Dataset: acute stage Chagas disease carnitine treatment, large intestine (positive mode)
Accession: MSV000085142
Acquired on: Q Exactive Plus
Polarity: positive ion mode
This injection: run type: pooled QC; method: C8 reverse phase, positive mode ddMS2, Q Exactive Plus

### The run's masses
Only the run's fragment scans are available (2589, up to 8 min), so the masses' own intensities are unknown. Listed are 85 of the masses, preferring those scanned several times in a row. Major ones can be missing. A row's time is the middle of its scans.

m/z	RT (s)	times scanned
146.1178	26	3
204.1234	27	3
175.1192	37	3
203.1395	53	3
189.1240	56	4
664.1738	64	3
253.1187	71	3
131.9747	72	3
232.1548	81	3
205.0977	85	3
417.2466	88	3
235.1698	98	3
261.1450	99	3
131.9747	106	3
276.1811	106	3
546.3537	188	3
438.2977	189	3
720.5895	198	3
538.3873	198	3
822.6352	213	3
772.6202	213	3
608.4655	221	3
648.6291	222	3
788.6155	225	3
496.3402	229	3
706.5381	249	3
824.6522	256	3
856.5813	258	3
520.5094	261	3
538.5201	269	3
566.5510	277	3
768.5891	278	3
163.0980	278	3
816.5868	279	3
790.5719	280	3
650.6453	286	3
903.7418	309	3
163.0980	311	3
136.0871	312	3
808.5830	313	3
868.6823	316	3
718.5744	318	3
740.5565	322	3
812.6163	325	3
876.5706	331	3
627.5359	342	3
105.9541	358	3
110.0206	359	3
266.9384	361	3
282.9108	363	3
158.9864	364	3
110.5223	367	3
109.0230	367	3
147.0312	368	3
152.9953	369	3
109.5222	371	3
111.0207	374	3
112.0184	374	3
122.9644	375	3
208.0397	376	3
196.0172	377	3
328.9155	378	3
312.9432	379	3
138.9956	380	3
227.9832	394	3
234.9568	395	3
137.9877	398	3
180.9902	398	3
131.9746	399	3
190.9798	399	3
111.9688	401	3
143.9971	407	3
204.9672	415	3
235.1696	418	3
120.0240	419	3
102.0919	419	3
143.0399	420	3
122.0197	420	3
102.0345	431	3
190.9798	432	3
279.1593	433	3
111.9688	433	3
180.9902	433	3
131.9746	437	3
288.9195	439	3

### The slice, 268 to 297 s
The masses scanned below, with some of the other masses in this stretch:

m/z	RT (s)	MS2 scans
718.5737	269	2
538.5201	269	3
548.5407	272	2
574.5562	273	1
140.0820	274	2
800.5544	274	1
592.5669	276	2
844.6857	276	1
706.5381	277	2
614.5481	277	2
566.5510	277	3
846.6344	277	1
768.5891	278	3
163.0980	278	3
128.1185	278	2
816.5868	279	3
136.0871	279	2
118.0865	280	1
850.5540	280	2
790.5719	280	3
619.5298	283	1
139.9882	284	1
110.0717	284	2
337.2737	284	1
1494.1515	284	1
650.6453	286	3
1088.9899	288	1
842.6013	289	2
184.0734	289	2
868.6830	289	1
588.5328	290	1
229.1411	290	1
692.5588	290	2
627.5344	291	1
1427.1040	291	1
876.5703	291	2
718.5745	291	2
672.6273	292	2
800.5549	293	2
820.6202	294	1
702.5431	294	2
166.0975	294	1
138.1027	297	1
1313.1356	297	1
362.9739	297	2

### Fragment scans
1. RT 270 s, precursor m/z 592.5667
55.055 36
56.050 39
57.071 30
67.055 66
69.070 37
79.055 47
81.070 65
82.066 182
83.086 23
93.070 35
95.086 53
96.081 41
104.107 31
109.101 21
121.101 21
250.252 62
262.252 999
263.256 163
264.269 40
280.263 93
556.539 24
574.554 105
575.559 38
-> Tentatively the lipid Cer 38:2;O2 (C38H73NO3, [M+H]+). Estimated probability 0.62.
Peak assignments: m/z 574.554 C38H72NO2+ loss of H2O | m/z 280.263 C18H34NO+ | m/z 264.269 C18H34N+ | m/z 262.252 C18H32N+ | m/z 250.252 C17H32N+ | m/z 96.081 C6H10N+ | m/z 95.086 C7H11+ | m/z 82.066 C5H8N+ | m/z 81.070 C6H9+ | m/z 79.055 C6H7+ | m/z 67.055 C5H7+

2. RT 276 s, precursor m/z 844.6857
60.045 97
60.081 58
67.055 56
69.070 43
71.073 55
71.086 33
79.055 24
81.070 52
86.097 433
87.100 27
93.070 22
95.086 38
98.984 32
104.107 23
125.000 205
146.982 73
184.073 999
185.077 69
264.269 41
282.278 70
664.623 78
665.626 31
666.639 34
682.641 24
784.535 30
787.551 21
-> Small ions: 86.097 C5H12N+, 81.070 C6H9+, 67.055 C5H7+, 60.081 C3H10N+, 60.045 C2H6NO+.

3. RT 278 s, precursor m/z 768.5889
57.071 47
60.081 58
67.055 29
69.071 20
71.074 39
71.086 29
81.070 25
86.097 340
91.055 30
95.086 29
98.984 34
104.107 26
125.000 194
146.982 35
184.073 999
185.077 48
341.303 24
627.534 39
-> Composition C44H83NO7P+; not identified further. Estimated probability 0.96.
Peak assignments: m/z 184.073 C5H15NO4P+ | m/z 125.000 C2H6O4P+ | m/z 86.097 C5H12N+ | m/z 60.081 C3H10N+ | m/z 57.071 C4H9+

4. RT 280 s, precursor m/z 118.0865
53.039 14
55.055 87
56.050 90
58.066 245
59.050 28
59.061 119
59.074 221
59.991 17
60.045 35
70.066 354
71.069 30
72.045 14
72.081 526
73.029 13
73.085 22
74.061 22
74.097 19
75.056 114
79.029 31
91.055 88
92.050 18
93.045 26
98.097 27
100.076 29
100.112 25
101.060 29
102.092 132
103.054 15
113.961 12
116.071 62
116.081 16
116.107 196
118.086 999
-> Composition C5H12NO2+; not identified further. Estimated probability 1.00.
Peak assignments: m/z 101.060 C5H9O2+ loss of NH3 | m/z 100.076 C5H10NO+ loss of H2O | m/z 74.061 C3H8NO+ loss of C2H4O | m/z 72.081 C4H10N+ loss of CH2O2 | m/z 70.066 C4H8N+ loss of CH4O2 | m/z 60.045 C2H6NO+ loss of C3H6O | m/z 59.050 C3H7O+ loss of C2H5NO | m/z 58.066 C3H8N+ loss of C2H4O2 | m/z 56.050 C3H6N+ loss of C2H6O2 | m/z 55.055 C4H7+ loss of CH5NO2

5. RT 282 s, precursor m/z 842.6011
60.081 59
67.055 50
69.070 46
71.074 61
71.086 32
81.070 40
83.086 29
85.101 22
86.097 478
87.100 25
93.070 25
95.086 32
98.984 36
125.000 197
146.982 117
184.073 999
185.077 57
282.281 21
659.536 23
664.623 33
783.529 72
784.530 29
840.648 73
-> Best ion formula, uncertain: C48H86NNaO7P+. Another ion of the same compound would help confirm this. Estimated probability 0.57.
Peak assignments: m/z 783.529 C45H77NaO7P+ loss of C3H9N | m/z 146.982 C2H5NaO4P+ | m/z 86.097 C5H12N+ | m/z 81.070 C6H9+ | m/z 69.070 C5H9+ | m/z 67.055 C5H7+ | m/z 60.081 C3H10N+

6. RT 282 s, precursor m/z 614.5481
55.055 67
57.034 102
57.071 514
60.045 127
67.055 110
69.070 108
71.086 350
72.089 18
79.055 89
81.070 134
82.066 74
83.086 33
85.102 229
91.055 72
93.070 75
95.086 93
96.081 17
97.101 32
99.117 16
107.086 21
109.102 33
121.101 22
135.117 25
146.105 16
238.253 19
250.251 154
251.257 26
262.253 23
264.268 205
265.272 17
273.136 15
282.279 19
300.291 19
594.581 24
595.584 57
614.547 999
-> Comes out with scan 1, and the two masses fit one molecule, C38H73NO3, as [M+H]+ there and [M+Na]+ here. Tentatively the lipid Cer 38:2;O2 (C38H73NO3, [M+Na]+). Another ion of the same compound would help confirm this. Estimated probability 0.59.
Peak assignments: m/z 614.547 C38H73NNaO3+ (precursor) | m/z 262.253 C18H32N+ | m/z 250.251 C15H33NNa+ | m/z 135.117 C10H15+ | m/z 121.101 C9H13+ | m/z 109.102 C8H13+ | m/z 107.086 C8H11+ | m/z 97.101 C7H13+ | m/z 95.086 C7H11+ | m/z 93.070 C7H9+ | m/z 91.055 C7H7+ | m/z 85.102 C6H13+ | m/z 83.086 C6H11+ | m/z 82.066 C5H8N+ | m/z 81.070 C6H9+ | m/z 79.055 C6H7+ | m/z 71.086 C5H11+ | m/z 69.070 C5H9+ | m/z 67.055 C5H7+ | m/z 60.045 C2H6NO+ | m/z 57.071 C4H9+ | m/z 57.034 C3H5O+ | m/z 55.055 C4H7+

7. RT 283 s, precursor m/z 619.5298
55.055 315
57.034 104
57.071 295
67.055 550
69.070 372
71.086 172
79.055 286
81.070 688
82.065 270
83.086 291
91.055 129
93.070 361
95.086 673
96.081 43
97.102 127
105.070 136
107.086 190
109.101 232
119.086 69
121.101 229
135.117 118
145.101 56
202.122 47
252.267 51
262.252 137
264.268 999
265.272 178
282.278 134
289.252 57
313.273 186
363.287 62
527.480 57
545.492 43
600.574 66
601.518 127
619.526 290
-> Best ion formula, uncertain: C39H71O5+. Estimated probability 0.87.
Peak assignments: m/z 619.526 C39H71O5+ (precursor) | m/z 601.518 C39H69O4+ loss of H2O | m/z 545.492 C36H65O3+ loss of C3H6O2 | m/z 313.273 C19H37O3+ | m/z 289.252 C20H33O+ | m/z 145.101 C11H13+ | m/z 135.117 C10H15+ | m/z 121.101 C9H13+ | m/z 119.086 C9H11+ | m/z 109.101 C8H13+ | m/z 107.086 C8H11+ | m/z 105.070 C8H9+ | m/z 97.102 C7H13+ | m/z 95.086 C7H11+ | m/z 93.070 C7H9+ | m/z 91.055 C7H7+ | m/z 83.086 C6H11+ | m/z 81.070 C6H9+ | m/z 79.055 C6H7+ | m/z 71.086 C5H11+ | m/z 69.070 C5H9+ | m/z 67.055 C5H7+ | m/z 57.071 C4H9+ | m/z 57.034 C3H5O+ | m/z 55.055 C4H7+

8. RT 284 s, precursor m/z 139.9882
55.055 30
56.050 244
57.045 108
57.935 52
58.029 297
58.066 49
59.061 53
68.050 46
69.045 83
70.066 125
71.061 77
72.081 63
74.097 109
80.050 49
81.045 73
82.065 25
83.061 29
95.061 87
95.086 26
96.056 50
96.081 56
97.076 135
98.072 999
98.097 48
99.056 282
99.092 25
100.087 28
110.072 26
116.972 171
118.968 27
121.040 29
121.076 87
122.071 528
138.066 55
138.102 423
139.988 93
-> Unassigned.

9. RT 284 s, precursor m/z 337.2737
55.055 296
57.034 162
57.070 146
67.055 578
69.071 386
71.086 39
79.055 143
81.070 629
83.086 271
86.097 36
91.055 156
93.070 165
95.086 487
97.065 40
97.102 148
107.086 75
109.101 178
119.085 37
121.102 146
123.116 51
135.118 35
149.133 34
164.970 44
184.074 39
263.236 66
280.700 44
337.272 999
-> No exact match. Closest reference: MG 18:1 ([M+H-H2O]+ 339.2894), shifted by -2.0157 (-H2). (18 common, 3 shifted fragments) Ion formula C21H37O3+. The formula is firmer than the structure.
Peak assignments: m/z 337.272 C21H37O3+ (precursor) | m/z 149.133 C11H17+ loss of C10H20O3 | m/z 123.116 C9H15+ | m/z 121.102 C9H13+ | m/z 119.085 C9H11+ | m/z 109.101 C8H13+ | m/z 107.086 C8H11+ | m/z 97.102 C7H13+ | m/z 97.065 C6H9O+ | m/z 95.086 C7H11+ | m/z 93.070 C7H9+ | m/z 91.055 C7H7+ | m/z 83.086 C6H11+ | m/z 81.070 C6H9+ | m/z 79.055 C6H7+ | m/z 71.086 C5H11+ | m/z 69.071 C5H9+ | m/z 67.055 C5H7+ | m/z 57.070 C4H9+ | m/z 57.034 C3H5O+ | m/z 55.055 C4H7+

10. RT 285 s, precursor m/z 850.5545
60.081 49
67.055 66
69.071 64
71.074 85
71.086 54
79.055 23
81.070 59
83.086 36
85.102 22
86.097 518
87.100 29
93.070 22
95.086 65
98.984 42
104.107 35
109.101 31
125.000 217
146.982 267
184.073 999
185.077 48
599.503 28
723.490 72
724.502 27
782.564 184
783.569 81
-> Small ions: 95.086 C7H11+, 86.097 C5H12N+, 81.070 C6H9+, 71.086 C5H11+, 69.071 C5H9+, 67.055 C5H7+.

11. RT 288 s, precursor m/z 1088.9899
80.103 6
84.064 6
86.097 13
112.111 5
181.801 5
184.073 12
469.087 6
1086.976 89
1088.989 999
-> Composition C70H131NNaO5+; not identified further. Another ion of the same compound would help confirm this.

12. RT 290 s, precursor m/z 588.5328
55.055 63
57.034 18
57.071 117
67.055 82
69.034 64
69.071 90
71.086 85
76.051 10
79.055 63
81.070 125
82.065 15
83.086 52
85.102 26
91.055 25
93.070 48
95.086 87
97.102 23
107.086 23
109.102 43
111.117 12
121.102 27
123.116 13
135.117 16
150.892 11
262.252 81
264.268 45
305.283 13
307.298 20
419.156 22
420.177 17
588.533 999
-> Ion C36H71NNaO3+, likely [M+Na]+ of C36H71NO3; structure open. Estimated probability 0.73.
Peak assignments: m/z 588.533 C36H71NNaO3+ (precursor) | m/z 307.298 C19H40NaO+ | m/z 264.268 C16H35NNa+ | m/z 262.252 C16H33NNa+ | m/z 135.117 C10H15+ | m/z 121.102 C9H13+ | m/z 111.117 C8H15+ | m/z 109.102 C8H13+ | m/z 107.086 C8H11+ | m/z 97.102 C7H13+ | m/z 95.086 C7H11+ | m/z 93.070 C7H9+ | m/z 91.055 C7H7+ | m/z 85.102 C6H13+ | m/z 83.086 C6H11+ | m/z 82.065 C5H8N+ | m/z 81.070 C6H9+ | m/z 79.055 C6H7+ | m/z 71.086 C5H11+ | m/z 69.071 C5H9+ | m/z 69.034 C4H5O+ | m/z 67.055 C5H7+ | m/z 57.071 C4H9+ | m/z 57.034 C3H5O+ | m/z 55.055 C4H7+

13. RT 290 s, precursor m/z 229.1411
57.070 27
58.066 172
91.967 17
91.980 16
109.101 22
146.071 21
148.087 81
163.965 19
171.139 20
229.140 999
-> Small ions: 148.087 C8H10N3+, 57.070 C4H9+. Formula candidates: C8H17N6O2+ 0.25.

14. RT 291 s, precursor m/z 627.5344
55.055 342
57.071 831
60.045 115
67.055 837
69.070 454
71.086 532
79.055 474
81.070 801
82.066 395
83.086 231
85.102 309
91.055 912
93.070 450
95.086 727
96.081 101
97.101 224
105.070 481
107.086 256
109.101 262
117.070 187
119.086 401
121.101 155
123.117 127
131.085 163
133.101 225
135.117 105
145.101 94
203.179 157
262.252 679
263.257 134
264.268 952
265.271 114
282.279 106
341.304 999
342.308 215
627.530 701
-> Small ions: 145.101 C11H13+, 135.117 C10H15+, 133.101 C10H13+, 131.085 C10H11+, 123.117 C9H15+, 121.101 C9H13+, 119.086 C9H11+, 117.070 C9H9+, 109.101 C8H13+, 107.086 C8H11+, 105.070 C8H9+, 97.101 C7H13+, 96.081 C6H10N+, 95.086 C7H11+, 93.070 C7H9+, 91.055 C7H7+, 85.102 C6H13+, 83.086 C6H11+, 82.066 C5H8N+, 81.070 C6H9+, 79.055 C6H7+, 71.086 C5H11+, 69.070 C5H9+, 67.055 C5H7+, 60.045 C2H6NO+, 57.071 C4H9+, 55.055 C4H7+. Commonly read as 91.055 (benzyl or tropylium), though other structures fit.

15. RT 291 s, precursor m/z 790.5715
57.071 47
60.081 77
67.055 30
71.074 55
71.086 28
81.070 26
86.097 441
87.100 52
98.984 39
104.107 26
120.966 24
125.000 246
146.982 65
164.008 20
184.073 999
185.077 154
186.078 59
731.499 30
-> Best ion formula, uncertain: C44H82NNaO7P+. Estimated probability 0.56. Class: Glycerophospholipids.
Peak assignments: m/z 146.982 C2H5NaO4P+ | m/z 86.097 C5H12N+ | m/z 60.081 C3H10N+ | m/z 57.071 C4H9+

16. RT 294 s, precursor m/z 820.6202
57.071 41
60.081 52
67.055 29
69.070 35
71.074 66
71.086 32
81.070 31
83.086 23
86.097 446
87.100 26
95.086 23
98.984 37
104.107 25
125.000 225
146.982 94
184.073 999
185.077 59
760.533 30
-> Probably PC O-40:6, C48H86NO7P, as [M+H]+. Estimated probability 0.76.
Peak assignments: m/z 184.073 C5H15NO4P+ | m/z 125.000 C2H6O4P+ | m/z 86.097 C5H12N+ | m/z 60.081 C3H10N+ | m/z 57.071 C4H9+

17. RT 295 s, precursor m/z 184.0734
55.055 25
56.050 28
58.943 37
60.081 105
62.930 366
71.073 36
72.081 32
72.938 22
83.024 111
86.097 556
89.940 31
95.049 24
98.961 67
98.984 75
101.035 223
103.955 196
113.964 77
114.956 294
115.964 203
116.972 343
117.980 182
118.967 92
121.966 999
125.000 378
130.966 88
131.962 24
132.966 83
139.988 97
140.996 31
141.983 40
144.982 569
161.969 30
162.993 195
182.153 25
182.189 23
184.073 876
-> Best ion formula, uncertain: C5H15NO4P+. Possibly formed in the source. Some main peaks are unassigned, so the spectrum may be mixed.

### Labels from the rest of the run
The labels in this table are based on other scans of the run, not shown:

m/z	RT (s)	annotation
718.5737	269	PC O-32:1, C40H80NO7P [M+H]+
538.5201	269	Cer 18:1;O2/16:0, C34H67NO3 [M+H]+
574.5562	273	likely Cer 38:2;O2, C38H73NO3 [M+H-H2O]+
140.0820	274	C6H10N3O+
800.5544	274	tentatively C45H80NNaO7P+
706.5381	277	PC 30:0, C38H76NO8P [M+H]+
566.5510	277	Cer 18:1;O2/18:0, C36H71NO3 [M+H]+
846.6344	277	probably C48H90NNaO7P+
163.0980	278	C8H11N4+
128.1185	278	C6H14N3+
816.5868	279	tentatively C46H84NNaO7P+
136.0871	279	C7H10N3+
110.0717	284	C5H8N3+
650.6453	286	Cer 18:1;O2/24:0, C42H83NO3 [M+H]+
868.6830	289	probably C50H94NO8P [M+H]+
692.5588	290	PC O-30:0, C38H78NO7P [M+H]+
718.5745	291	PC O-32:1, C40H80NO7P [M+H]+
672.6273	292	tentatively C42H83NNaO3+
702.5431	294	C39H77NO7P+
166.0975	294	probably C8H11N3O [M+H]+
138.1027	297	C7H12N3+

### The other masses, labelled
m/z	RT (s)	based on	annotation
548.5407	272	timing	probably [M+H-H2O]+ of the molecule that gives 566.5510 (Cer 18:1;O2/18:0)
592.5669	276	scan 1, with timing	probably [M+H]+ of the molecule that gives 574.5562 (likely Cer 38:2;O2)
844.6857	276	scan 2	not assigned
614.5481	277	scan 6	tentatively Cer 38:2;O2, C38H73NO3 [M+Na]+
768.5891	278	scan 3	C44H83NO7P+
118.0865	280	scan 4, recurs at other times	C5H12NO2+ (perhaps background, or a peak's tail)
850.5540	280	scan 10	not assigned
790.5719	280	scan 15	tentatively C44H82NNaO7P+
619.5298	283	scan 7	tentatively C39H71O5+
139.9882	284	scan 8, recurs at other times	not assigned (perhaps background, or a peak's tail)
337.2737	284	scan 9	C21H37O3+
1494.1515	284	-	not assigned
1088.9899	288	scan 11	probably C70H131NNaO5+
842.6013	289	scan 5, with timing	probably [M+Na]+ of the molecule that gives 820.6202 (likely PC O-40:6)
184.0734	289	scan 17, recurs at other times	tentatively C5H15NO4P+ (the spectrum may be mixed) (perhaps background, or a peak's tail)
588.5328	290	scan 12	probably C36H71NO3 [M+Na]+
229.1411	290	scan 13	not assigned
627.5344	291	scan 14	not assigned
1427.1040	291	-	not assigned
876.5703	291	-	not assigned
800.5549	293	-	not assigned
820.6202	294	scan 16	likely PC O-40:6, C48H86NO7P [M+H]+
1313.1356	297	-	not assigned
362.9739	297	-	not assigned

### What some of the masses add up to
- At 273 s, 2 masses probably come from one molecule, likely Cer 38:2;O2 (C38H73NO3): 574.5562 [M+H-H2O]+ and 592.5669 [M+H]+.
- At 277 s, 2 masses probably come from one molecule, Cer 18:1;O2/18:0 (C36H71NO3): 566.5510 [M+H]+ and 548.5407 [M+H-H2O]+.
- At 294 s, 2 masses probably come from one molecule, likely PC O-40:6 (C48H86NO7P): 820.6202 [M+H]+ and 842.6013 [M+Na]+.